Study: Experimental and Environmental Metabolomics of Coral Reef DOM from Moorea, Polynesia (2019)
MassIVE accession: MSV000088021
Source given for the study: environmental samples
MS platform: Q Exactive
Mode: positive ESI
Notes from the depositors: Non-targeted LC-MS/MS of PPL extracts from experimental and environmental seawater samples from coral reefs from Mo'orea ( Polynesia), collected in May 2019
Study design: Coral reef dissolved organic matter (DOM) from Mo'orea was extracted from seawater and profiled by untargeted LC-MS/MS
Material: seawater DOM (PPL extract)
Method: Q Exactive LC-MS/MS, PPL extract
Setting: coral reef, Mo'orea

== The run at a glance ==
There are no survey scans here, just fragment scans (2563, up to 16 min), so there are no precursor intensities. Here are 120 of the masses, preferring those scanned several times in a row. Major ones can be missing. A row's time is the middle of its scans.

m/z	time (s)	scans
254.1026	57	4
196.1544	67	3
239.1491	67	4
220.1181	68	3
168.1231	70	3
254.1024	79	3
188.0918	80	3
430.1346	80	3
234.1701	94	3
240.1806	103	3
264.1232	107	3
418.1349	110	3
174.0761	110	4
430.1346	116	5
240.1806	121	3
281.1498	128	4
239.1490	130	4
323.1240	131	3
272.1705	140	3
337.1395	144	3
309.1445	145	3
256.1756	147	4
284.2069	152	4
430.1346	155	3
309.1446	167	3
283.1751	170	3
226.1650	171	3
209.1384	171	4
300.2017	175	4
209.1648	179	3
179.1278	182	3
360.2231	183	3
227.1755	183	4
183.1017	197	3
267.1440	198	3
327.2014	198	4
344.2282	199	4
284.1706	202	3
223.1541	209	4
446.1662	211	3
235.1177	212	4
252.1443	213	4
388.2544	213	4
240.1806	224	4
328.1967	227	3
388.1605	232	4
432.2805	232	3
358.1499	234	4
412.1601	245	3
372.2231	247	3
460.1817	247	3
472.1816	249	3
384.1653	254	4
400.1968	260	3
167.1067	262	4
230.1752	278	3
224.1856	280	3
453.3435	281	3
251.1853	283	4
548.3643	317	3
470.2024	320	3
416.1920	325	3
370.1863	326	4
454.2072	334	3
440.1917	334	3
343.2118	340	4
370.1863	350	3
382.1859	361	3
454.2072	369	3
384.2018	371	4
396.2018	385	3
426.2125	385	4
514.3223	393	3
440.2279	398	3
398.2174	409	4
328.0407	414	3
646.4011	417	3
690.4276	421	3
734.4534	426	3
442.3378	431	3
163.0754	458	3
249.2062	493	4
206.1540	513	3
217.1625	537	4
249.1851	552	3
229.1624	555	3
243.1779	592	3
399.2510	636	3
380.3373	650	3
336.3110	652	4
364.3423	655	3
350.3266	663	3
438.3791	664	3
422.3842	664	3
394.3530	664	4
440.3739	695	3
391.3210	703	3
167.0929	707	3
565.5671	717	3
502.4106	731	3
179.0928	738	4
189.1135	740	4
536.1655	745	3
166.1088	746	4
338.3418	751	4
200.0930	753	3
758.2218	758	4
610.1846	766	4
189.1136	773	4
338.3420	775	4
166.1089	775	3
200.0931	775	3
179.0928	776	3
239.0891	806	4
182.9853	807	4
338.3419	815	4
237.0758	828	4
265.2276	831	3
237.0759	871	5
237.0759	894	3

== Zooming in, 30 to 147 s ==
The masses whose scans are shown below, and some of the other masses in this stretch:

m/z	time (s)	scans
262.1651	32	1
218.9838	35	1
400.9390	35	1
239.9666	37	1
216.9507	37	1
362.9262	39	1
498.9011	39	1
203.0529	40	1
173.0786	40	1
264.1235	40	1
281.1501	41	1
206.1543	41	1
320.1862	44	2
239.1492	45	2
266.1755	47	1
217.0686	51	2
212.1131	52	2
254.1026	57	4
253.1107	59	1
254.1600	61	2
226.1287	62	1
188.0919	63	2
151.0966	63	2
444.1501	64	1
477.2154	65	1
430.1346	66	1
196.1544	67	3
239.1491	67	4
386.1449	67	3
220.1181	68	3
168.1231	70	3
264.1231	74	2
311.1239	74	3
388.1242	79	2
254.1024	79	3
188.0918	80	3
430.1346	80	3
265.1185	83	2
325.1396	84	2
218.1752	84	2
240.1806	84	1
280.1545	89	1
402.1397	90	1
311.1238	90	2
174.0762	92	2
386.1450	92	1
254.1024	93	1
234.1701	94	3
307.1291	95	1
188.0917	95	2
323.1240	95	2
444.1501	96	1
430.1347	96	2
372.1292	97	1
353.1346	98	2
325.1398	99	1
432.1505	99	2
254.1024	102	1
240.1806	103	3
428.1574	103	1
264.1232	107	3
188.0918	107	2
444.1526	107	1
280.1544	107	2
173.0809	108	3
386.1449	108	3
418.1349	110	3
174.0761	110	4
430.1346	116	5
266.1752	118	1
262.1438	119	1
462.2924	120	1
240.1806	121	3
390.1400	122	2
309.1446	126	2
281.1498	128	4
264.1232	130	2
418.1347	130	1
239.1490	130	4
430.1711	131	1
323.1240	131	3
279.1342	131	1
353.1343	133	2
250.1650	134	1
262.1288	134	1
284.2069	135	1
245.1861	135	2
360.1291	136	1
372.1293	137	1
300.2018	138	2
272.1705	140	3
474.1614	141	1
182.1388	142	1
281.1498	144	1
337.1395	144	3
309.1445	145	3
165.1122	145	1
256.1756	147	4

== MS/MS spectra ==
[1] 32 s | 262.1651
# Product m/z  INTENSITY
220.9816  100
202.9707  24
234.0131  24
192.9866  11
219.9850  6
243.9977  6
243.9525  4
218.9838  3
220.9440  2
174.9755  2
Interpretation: Tentative composition C12H24NO5+. This ion alone may not settle the call. Much of the strong signal is not assigned to this ion.

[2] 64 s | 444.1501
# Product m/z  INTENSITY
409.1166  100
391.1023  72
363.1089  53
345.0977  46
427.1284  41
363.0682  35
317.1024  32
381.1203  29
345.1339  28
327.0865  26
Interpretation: Ion C19H26NO11+, likely [M+NH4]+ of C19H22O11; structure open. (p = 0.96).
Fragment ions:
  317.1024 = C17H17O6+
  327.0865 = C18H15O6+
  345.0977 = C18H17O7+
  363.1089 = C18H19O8+
  391.1023 = C19H19O9+

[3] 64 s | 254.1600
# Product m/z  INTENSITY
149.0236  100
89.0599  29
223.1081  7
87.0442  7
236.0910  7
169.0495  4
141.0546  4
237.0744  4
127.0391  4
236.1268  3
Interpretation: Ion formula C10H24NO6+; adduct and structure open. A better scan would help confirm this.

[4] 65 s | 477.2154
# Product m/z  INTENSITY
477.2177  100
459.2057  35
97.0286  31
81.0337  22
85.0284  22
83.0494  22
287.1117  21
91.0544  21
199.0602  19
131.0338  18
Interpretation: Precursor loses H2O to 459.2057. By mass alone: 131.0338 C5H7O4+, 97.0286 C5H5O2+, 91.0544 C7H7+, 85.0284 C4H5O2+, 83.0494 C5H7O+, 81.0337 C5H5O+. Tentative formulas, best first: C22H37O9S+ 0.26. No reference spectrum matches.

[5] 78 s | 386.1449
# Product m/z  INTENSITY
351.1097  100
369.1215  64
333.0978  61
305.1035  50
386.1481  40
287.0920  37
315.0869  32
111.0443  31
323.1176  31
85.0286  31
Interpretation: Ion C17H24NO9+, likely [M+NH4]+ of C17H20O9; structure open. (p = 0.96).
Fragment ions:
  85.0286 = C4H5O2+
  111.0443 = C6H7O2+
  287.0920 = C16H15O5+
  315.0869 = C17H15O6+
  333.0978 = C17H17O7+
  386.1481 = precursor

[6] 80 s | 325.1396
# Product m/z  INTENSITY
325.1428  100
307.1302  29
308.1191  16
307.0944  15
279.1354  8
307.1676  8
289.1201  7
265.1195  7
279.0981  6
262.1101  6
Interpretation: Precursor loses H2O to 307.1302, CH2O2 to 279.1354, C2H6O to 279.0981, C2H4O2 to 265.1195. No formula scored well. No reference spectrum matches.

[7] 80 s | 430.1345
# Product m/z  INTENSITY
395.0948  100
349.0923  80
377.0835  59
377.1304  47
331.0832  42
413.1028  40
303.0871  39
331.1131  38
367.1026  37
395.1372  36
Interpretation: Ion C18H24NO11+, likely [M+NH4]+ of C18H20O11; structure open. (p = 0.93).
Fragment ions:
  303.0871 = C16H15O6+
  349.0923 = C17H17O8+
  367.1026 = C17H19O9+

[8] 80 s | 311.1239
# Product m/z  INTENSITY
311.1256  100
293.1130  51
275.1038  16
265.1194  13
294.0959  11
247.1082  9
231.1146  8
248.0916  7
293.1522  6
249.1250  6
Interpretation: Ion C14H19N2O6+, likely [M+H]+ of C14H18N2O6; structure open. (p = 0.87).
Fragment ions:
  247.1082 = C13H15N2O3+
  248.0916 = C13H14NO4+
  265.1194 = C13H17N2O4+
  275.1038 = C14H15N2O4+
  293.1130 = C14H17N2O5+
  311.1256 = precursor

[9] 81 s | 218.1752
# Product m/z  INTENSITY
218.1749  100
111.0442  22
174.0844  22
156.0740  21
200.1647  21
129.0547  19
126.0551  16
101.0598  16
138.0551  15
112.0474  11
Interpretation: Ion formula C11H24NO3+; adduct and structure open.

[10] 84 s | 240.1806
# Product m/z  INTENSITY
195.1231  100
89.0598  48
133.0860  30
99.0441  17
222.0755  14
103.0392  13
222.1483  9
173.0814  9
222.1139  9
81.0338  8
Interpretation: Ion C10H26NO5+, likely [M+NH4]+ of C10H22O5; structure open. (p = 0.89). Class: Organooxygen compounds.
Possible structures for C10H22O5 [M+NH4]+ (probability):
  3,6,9,12-Tetraoxatetradecan-1-ol, CCOCCOCCOCCOCCO: 0.43
  something else: 0.57
Fragment ions:
  81.0338 = C5H5O+
  89.0598 = C4H9O2+
  99.0441 = C5H7O2+
  103.0392 = C4H7O3+
  195.1231 = C8H19O5+

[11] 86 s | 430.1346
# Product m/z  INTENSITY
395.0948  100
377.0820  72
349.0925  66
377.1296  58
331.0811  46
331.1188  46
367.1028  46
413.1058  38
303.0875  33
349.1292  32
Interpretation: Ion C18H24NO11+, likely [M+NH4]+ of C18H20O11; structure open. (p = 0.93).
Fragment ions:
  303.0875 = C16H15O6+
  331.0811 = C17H15O7+
  349.0925 = C17H17O8+
  367.1028 = C17H19O9+

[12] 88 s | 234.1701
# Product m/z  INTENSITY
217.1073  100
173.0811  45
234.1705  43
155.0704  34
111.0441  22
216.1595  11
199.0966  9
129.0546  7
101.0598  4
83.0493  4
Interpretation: Ion formula C11H24NO4+; adduct and structure open. A better scan would help confirm this. Much of the strong signal is not assigned to this ion.

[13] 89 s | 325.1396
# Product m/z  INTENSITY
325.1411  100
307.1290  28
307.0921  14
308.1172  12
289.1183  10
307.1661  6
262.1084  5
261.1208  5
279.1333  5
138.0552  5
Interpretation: Ion C15H21N2O6+, likely [M+H]+ of C15H20N2O6; structure open. (p = 0.73).
Fragment ions:
  138.0552 = C7H8NO2+
  262.1084 = C14H16NO4+
  279.1333 = C14H19N2O4+
  289.1183 = C15H17N2O4+
  307.1290 = C15H19N2O5+
  325.1411 = precursor

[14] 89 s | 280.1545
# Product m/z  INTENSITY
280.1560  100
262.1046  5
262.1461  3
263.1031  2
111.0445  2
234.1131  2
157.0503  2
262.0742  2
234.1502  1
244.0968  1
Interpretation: Ion formula C15H22NO4+; adduct and structure open.

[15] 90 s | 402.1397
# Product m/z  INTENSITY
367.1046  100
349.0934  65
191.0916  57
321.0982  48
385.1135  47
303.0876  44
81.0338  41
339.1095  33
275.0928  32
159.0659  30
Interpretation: Ion C17H24NO10+, likely [M+NH4]+ of C17H20O10; structure open. (p = 0.97).
Fragment ions:
  81.0338 = C5H5O+
  159.0659 = C7H11O4+
  191.0916 = C8H15O5+
  303.0876 = C16H15O6+
  321.0982 = C16H17O7+
  385.1135 = C17H21O10+

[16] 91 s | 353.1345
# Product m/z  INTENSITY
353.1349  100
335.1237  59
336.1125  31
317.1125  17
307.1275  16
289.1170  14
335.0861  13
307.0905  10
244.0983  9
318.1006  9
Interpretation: Tentative composition C16H21N2O7+. (p = 0.60).
Fragment ions:
  335.1237 = C16H19N2O6+
  353.1349 = precursor

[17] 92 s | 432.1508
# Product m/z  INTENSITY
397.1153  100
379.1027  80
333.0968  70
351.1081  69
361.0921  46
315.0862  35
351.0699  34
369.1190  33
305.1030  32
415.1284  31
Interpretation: Ion C18H26NO11+, likely [M+NH4]+ of C18H22O11; structure open. (p = 0.95).
Fragment ions:
  305.1030 = C16H17O6+
  315.0862 = C17H15O6+
  333.0968 = C17H17O7+
  351.1081 = C17H19O8+
  361.0921 = C18H17O8+
  369.1190 = C17H21O9+
  379.1027 = C18H19O9+

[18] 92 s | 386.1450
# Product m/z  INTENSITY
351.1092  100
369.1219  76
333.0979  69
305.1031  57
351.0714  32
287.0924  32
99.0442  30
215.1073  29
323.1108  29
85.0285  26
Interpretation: Ion C17H24NO9+, likely [M+NH4]+ of C17H20O9; structure open. (p = 0.95).
Fragment ions:
  85.0285 = C4H5O2+
  99.0442 = C5H7O2+
  215.1073 = C14H15O2+
  287.0924 = C16H15O5+
  305.1031 = C16H17O6+
  333.0979 = C17H17O7+

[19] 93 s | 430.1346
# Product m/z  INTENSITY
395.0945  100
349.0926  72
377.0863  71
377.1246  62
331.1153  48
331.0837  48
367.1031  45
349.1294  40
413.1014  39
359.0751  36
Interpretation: Ion C18H24NO11+, likely [M+NH4]+ of C18H20O11; structure open. (p = 0.93).
Fragment ions:
  349.0926 = C17H17O8+
  367.1031 = C17H19O9+
  377.0863 = C18H17O9+

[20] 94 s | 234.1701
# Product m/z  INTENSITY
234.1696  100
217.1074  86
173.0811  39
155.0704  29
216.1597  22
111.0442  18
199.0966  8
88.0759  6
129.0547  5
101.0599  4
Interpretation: Ion formula C11H24NO4+; adduct and structure open. A better scan would help confirm this.

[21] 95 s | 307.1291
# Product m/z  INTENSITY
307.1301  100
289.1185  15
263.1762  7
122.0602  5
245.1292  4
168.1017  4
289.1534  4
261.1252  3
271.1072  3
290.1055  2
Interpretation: Tentative composition C15H19N2O5+. (p = 0.81).
Fragment ions:
  122.0602 = C7H8NO+
  168.1017 = C9H14NO2+
  245.1292 = C14H17N2O2+
  271.1072 = C15H15N2O3+
  289.1185 = C15H17N2O4+
  307.1301 = precursor

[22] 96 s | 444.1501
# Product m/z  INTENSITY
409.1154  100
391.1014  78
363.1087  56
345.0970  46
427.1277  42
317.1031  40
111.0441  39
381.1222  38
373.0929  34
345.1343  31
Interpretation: Ion C19H26NO11+, likely [M+NH4]+ of C19H22O11; structure open. (p = 0.95).
Fragment ions:
  111.0441 = C6H7O2+
  317.1031 = C17H17O6+
  345.0970 = C18H17O7+
  363.1087 = C18H19O8+
  373.0929 = C19H17O8+

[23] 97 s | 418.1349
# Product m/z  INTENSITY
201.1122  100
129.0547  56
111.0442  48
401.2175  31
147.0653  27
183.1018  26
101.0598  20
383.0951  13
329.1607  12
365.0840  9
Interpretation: Tentative composition C17H24NO11+. (p = 0.58).
Fragment ions:
  101.0598 = C5H9O2+
  111.0442 = C6H7O2+
  129.0547 = C6H9O3+
  147.0653 = C6H11O4+
  183.1018 = C10H15O3+
  201.1122 = C10H17O4+

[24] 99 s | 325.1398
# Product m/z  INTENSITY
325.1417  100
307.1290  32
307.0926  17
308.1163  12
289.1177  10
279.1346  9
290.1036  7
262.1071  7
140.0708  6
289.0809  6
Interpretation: Ion C15H21N2O6+, likely [M+H]+ of C15H20N2O6; structure open. (p = 0.74).
Fragment ions:
  140.0708 = C7H10NO2+
  262.1071 = C14H16NO4+
  279.1346 = C14H19N2O4+
  289.1177 = C15H17N2O4+
  290.1036 = C15H16NO5+
  307.1290 = C15H19N2O5+
  325.1417 = precursor

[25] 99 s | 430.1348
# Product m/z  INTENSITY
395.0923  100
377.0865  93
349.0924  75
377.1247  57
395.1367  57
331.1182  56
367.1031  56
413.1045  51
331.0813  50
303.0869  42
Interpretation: Ion C18H24NO11+, likely [M+NH4]+ of C18H20O11; structure open. (p = 0.94).
Fragment ions:
  303.0869 = C16H15O6+
  331.0813 = C17H15O7+
  349.0924 = C17H17O8+
  367.1031 = C17H19O9+
  377.0865 = C18H17O9+

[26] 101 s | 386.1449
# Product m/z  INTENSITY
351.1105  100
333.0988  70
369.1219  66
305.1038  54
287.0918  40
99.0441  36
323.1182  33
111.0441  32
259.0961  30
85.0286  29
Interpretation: Ion C17H24NO9+, likely [M+NH4]+ of C17H20O9; structure open.

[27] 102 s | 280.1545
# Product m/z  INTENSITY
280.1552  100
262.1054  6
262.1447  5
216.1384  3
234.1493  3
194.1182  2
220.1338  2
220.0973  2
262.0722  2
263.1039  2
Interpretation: Tentative composition C15H22NO4+. (p = 0.85).
Fragment ions:
  194.1182 = C11H16NO2+
  216.1384 = C14H18NO+
  220.0973 = C12H14NO3+
  220.1338 = C13H18NO2+
  234.1493 = C14H20NO2+
  262.1447 = C15H20NO3+
  280.1552 = precursor

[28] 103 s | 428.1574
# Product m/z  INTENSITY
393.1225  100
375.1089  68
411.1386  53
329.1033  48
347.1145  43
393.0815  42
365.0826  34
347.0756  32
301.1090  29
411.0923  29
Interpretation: Ion C19H26NO10+, likely [M+NH4]+ of C19H22O10; structure open.

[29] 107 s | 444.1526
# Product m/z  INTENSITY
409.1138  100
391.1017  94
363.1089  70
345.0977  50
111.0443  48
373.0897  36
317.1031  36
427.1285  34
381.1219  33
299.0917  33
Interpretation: By mass alone: 111.0443 C6H7O2+. No formula scored well. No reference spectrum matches.

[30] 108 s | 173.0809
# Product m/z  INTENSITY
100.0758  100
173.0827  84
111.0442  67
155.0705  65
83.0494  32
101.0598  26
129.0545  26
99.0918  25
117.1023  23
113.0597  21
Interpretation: Precursor loses H2O to 155.0705, C2H4O2 to 113.0597. By mass alone: 155.0705 C8H11O3+, 129.0545 C6H9O3+, 113.0597 C6H9O2+, 111.0442 C6H7O2+, 101.0598 C5H9O2+, 100.0758 C5H10NO+, 99.0918 C5H11N2+, 83.0494 C5H7O+. No formula scored well. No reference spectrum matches.

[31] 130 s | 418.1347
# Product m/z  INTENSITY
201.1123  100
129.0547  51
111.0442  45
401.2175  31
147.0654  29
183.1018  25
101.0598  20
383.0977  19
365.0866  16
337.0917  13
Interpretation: Tentative composition C17H24NO11+. (p = 0.58).
Fragment ions:
  101.0598 = C5H9O2+
  111.0442 = C6H7O2+
  129.0547 = C6H9O3+
  147.0654 = C6H11O4+
  183.1018 = C10H15O3+
  201.1123 = C10H17O4+
  337.0917 = C16H17O8+
  365.0866 = C17H17O9+
  383.0977 = C17H19O10+

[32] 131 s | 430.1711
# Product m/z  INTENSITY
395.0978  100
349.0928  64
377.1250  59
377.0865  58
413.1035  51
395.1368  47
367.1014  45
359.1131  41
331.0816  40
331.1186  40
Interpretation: Ion C19H28NO10+, likely [M+NH4]+ of C19H24O10; structure open. (p = 0.96).
Fragment ions:
  331.0816 = C17H15O7+
  331.1186 = C18H19O6+
  349.0928 = C17H17O8+
  359.1131 = C19H19O7+

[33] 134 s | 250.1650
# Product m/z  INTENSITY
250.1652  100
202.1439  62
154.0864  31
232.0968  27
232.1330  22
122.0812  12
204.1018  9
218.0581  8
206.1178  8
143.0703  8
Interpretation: Ion formula C11H24NO5+; adduct and structure open. A better scan would help confirm this. (p = 0.98).
Fragment ions:
  154.0864 = C8H12NO2+
  202.1439 = C10H20NO3+
  250.1652 = precursor

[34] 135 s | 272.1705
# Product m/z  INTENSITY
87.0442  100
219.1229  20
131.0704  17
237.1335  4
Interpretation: Ion C10H26NO7+, likely [M+NH4]+ of C10H22O7; structure open. (p = 0.83).
Fragment ions:
  87.0442 = C4H7O2+
  131.0704 = C6H11O3+
  219.1229 = C10H19O5+
  237.1335 = C10H21O6+

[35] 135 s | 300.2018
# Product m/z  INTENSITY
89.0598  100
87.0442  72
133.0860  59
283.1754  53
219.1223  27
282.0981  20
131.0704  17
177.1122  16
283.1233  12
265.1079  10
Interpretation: Likely Hexaethylene glycol, OCCOCCOCCOCCOCCOCCO (C12H26O7, [M+NH4]+). (p = 0.77). Class: Organooxygen compounds.
Possible structures for C12H26O7 [M+NH4]+ (probability):
  Hexaethylene glycol, OCCOCCOCCOCCOCCOCCO: 0.77
  something else: 0.23
Fragment ions:
  87.0442 = C4H7O2+
  89.0598 = C4H9O2+ (piece *CCOCCO)
  131.0704 = C6H11O3+
  133.0860 = C6H13O3+ (piece *CCOCCOCCO)
  219.1223 = C10H19O5+
  283.1754 = C12H27O7+

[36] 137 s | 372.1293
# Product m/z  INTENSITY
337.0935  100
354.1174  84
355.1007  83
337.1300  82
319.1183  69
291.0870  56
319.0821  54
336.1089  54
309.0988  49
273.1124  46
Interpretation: Ion formula C16H22NO9+; adduct and structure open. (p = 1.00).
Fragment ions:
  291.0870 = C15H15O6+
  319.0821 = C16H15O7+
  336.1089 = C16H18NO7+

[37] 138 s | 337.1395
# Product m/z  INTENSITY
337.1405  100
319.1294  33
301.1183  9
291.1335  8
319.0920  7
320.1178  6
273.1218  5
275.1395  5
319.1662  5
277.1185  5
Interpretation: Ion C16H21N2O6+, likely [M+H]+ of C16H20N2O6; structure open. (p = 0.77).
Fragment ions:
  273.1218 = C12H19NO6+•
  275.1395 = C15H19N2O3+
  277.1185 = C14H17N2O4+
  291.1335 = C15H19N2O4+
  301.1183 = C16H17N2O4+
  319.1294 = C16H19N2O5+
  337.1405 = precursor

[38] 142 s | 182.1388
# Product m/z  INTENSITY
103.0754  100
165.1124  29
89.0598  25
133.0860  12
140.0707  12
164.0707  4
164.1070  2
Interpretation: Likely Triethylene glycol monomethyl ether, COCCOCCOCCO (C7H16O4, [M+NH4]+). (p = 0.80). Class: Organooxygen compounds.
Possible structures for C7H16O4 [M+NH4]+ (probability):
  Triethylene glycol monomethyl ether, COCCOCCOCCO: 0.80
  something else: 0.20
Fragment ions:
  89.0598 = C4H9O2+
  103.0754 = C5H11O2+ (piece *CCOCCOC)
  133.0860 = C6H13O3+
  165.1124 = C7H17O4+

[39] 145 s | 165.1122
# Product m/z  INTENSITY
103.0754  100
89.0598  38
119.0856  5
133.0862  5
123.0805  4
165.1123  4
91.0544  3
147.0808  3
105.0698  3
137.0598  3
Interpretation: Comes out with scan 38, and together they fit one molecule, C7H16O4, as [M+NH4]+ there and [M+H]+ here. Tentatively Triethylene glycol monomethyl ether, COCCOCCOCCO or a related isomer (C7H16O4, [M+H]+). (p = 0.51).
Possible structures for C7H16O4 [M+H]+ (probability):
  Triethylene glycol monomethyl ether, COCCOCCOCCO: 0.10
  something else: 0.90
Fragment ions:
  89.0598 = C4H9O2+
  103.0754 = C5H11O2+
  133.0862 = C6H13O3+
  165.1123 = precursor

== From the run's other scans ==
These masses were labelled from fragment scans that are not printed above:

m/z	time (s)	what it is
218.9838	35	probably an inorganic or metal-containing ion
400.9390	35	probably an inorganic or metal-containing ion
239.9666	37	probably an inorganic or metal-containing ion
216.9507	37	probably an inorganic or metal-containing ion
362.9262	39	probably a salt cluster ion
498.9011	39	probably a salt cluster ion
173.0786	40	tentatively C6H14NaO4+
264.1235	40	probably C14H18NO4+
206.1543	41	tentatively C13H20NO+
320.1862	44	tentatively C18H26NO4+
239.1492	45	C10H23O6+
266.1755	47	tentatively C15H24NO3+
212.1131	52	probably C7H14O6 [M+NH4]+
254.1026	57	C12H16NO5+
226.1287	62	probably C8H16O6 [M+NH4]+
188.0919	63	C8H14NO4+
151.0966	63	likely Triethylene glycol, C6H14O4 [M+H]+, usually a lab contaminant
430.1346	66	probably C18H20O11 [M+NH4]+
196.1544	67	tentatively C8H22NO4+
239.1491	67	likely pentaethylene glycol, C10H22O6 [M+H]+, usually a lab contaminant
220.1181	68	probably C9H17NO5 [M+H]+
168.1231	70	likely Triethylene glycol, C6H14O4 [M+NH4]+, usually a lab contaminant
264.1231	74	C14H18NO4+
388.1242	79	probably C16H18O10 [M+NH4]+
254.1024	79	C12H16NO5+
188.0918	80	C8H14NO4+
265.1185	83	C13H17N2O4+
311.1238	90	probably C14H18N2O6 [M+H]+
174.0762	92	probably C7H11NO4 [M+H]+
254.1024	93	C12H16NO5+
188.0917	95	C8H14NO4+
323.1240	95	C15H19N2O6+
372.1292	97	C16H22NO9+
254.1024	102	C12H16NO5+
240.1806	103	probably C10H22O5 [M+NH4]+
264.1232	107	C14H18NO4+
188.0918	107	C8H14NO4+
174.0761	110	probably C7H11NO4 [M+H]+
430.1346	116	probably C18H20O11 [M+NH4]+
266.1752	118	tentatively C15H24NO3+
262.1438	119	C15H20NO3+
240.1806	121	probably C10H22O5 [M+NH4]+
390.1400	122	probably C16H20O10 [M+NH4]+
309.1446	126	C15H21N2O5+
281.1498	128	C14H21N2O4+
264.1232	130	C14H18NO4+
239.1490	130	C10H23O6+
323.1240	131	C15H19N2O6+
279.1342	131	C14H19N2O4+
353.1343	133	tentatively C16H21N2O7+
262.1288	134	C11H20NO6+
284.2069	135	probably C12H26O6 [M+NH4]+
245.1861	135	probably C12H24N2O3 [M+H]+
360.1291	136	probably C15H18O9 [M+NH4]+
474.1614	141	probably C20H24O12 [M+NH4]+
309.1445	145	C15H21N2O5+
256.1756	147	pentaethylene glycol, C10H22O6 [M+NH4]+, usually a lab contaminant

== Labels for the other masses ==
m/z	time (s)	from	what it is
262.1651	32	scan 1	tentatively C12H24NO5+ (the spectrum may be mixed)
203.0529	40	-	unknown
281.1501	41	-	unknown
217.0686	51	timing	probably [M+Na]+ of the molecule that gives 212.1131 (C7H14O6)
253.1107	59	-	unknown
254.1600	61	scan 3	probably C10H24NO6+
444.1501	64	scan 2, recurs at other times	probably C19H22O11 [M+NH4]+ (perhaps background, or a peak's tail)
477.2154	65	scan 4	unknown
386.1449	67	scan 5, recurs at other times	probably C17H20O9 [M+NH4]+ (perhaps background, or a peak's tail)
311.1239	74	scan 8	probably C14H18N2O6 [M+H]+
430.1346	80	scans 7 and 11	probably C18H20O11 [M+NH4]+
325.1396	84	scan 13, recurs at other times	probably C15H20N2O6 [M+H]+ (perhaps background, or a peak's tail)
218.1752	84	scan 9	probably C11H24NO3+
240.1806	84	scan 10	probably C10H22O5 [M+NH4]+
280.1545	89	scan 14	probably C15H22NO4+
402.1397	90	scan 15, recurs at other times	probably C17H20O10 [M+NH4]+ (perhaps background, or a peak's tail)
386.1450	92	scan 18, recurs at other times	probably C17H20O9 [M+NH4]+ (perhaps background, or a peak's tail)
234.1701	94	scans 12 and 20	probably C11H24NO4+ (the spectrum may be mixed)
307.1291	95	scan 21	tentatively C15H19N2O5+
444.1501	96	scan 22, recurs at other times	probably C19H22O11 [M+NH4]+ (perhaps background, or a peak's tail)
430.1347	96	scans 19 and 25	probably C18H20O11 [M+NH4]+
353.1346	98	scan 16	tentatively C16H21N2O7+
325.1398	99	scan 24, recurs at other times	probably C15H20N2O6 [M+H]+ (perhaps background, or a peak's tail)
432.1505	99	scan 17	probably C18H22O11 [M+NH4]+
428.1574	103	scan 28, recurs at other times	probably C19H22O10 [M+NH4]+ (perhaps background, or a peak's tail)
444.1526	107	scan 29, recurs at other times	unknown (perhaps background, or a peak's tail)
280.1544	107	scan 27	tentatively C15H22NO4+
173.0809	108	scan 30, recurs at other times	unknown (perhaps background, or a peak's tail)
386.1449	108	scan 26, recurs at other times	probably C17H20O9 [M+NH4]+ (perhaps background, or a peak's tail)
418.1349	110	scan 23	tentatively C17H24NO11+
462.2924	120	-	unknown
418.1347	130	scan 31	tentatively C17H24NO11+
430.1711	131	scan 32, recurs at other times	probably C19H24O10 [M+NH4]+ (perhaps background, or a peak's tail)
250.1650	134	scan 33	probably C11H24NO5+
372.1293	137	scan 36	C16H22NO9+
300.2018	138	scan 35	likely Hexaethylene glycol, C12H26O7 [M+NH4]+, usually a lab contaminant
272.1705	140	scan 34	probably C10H22O7 [M+NH4]+, in a PEG-type series, so probably a contaminant
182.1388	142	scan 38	likely Triethylene glycol monomethyl ether, C7H16O4 [M+NH4]+, usually a lab contaminant
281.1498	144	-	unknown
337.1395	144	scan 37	probably C16H20N2O6 [M+H]+
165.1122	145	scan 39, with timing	probably [M+H]+ of the molecule that gives 182.1388 (likely Triethylene glycol monomethyl ether), usually a lab contaminant

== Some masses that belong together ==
- At 52 s, 2 masses probably come from one molecule, C7H14O6: 212.1131 [M+NH4]+ and 217.0686 [M+Na]+.
- At 142 s, 2 masses probably come from one molecule, likely Triethylene glycol monomethyl ether (C7H16O4), usually a lab contaminant: 182.1388 [M+NH4]+ and 165.1122 [M+H]+.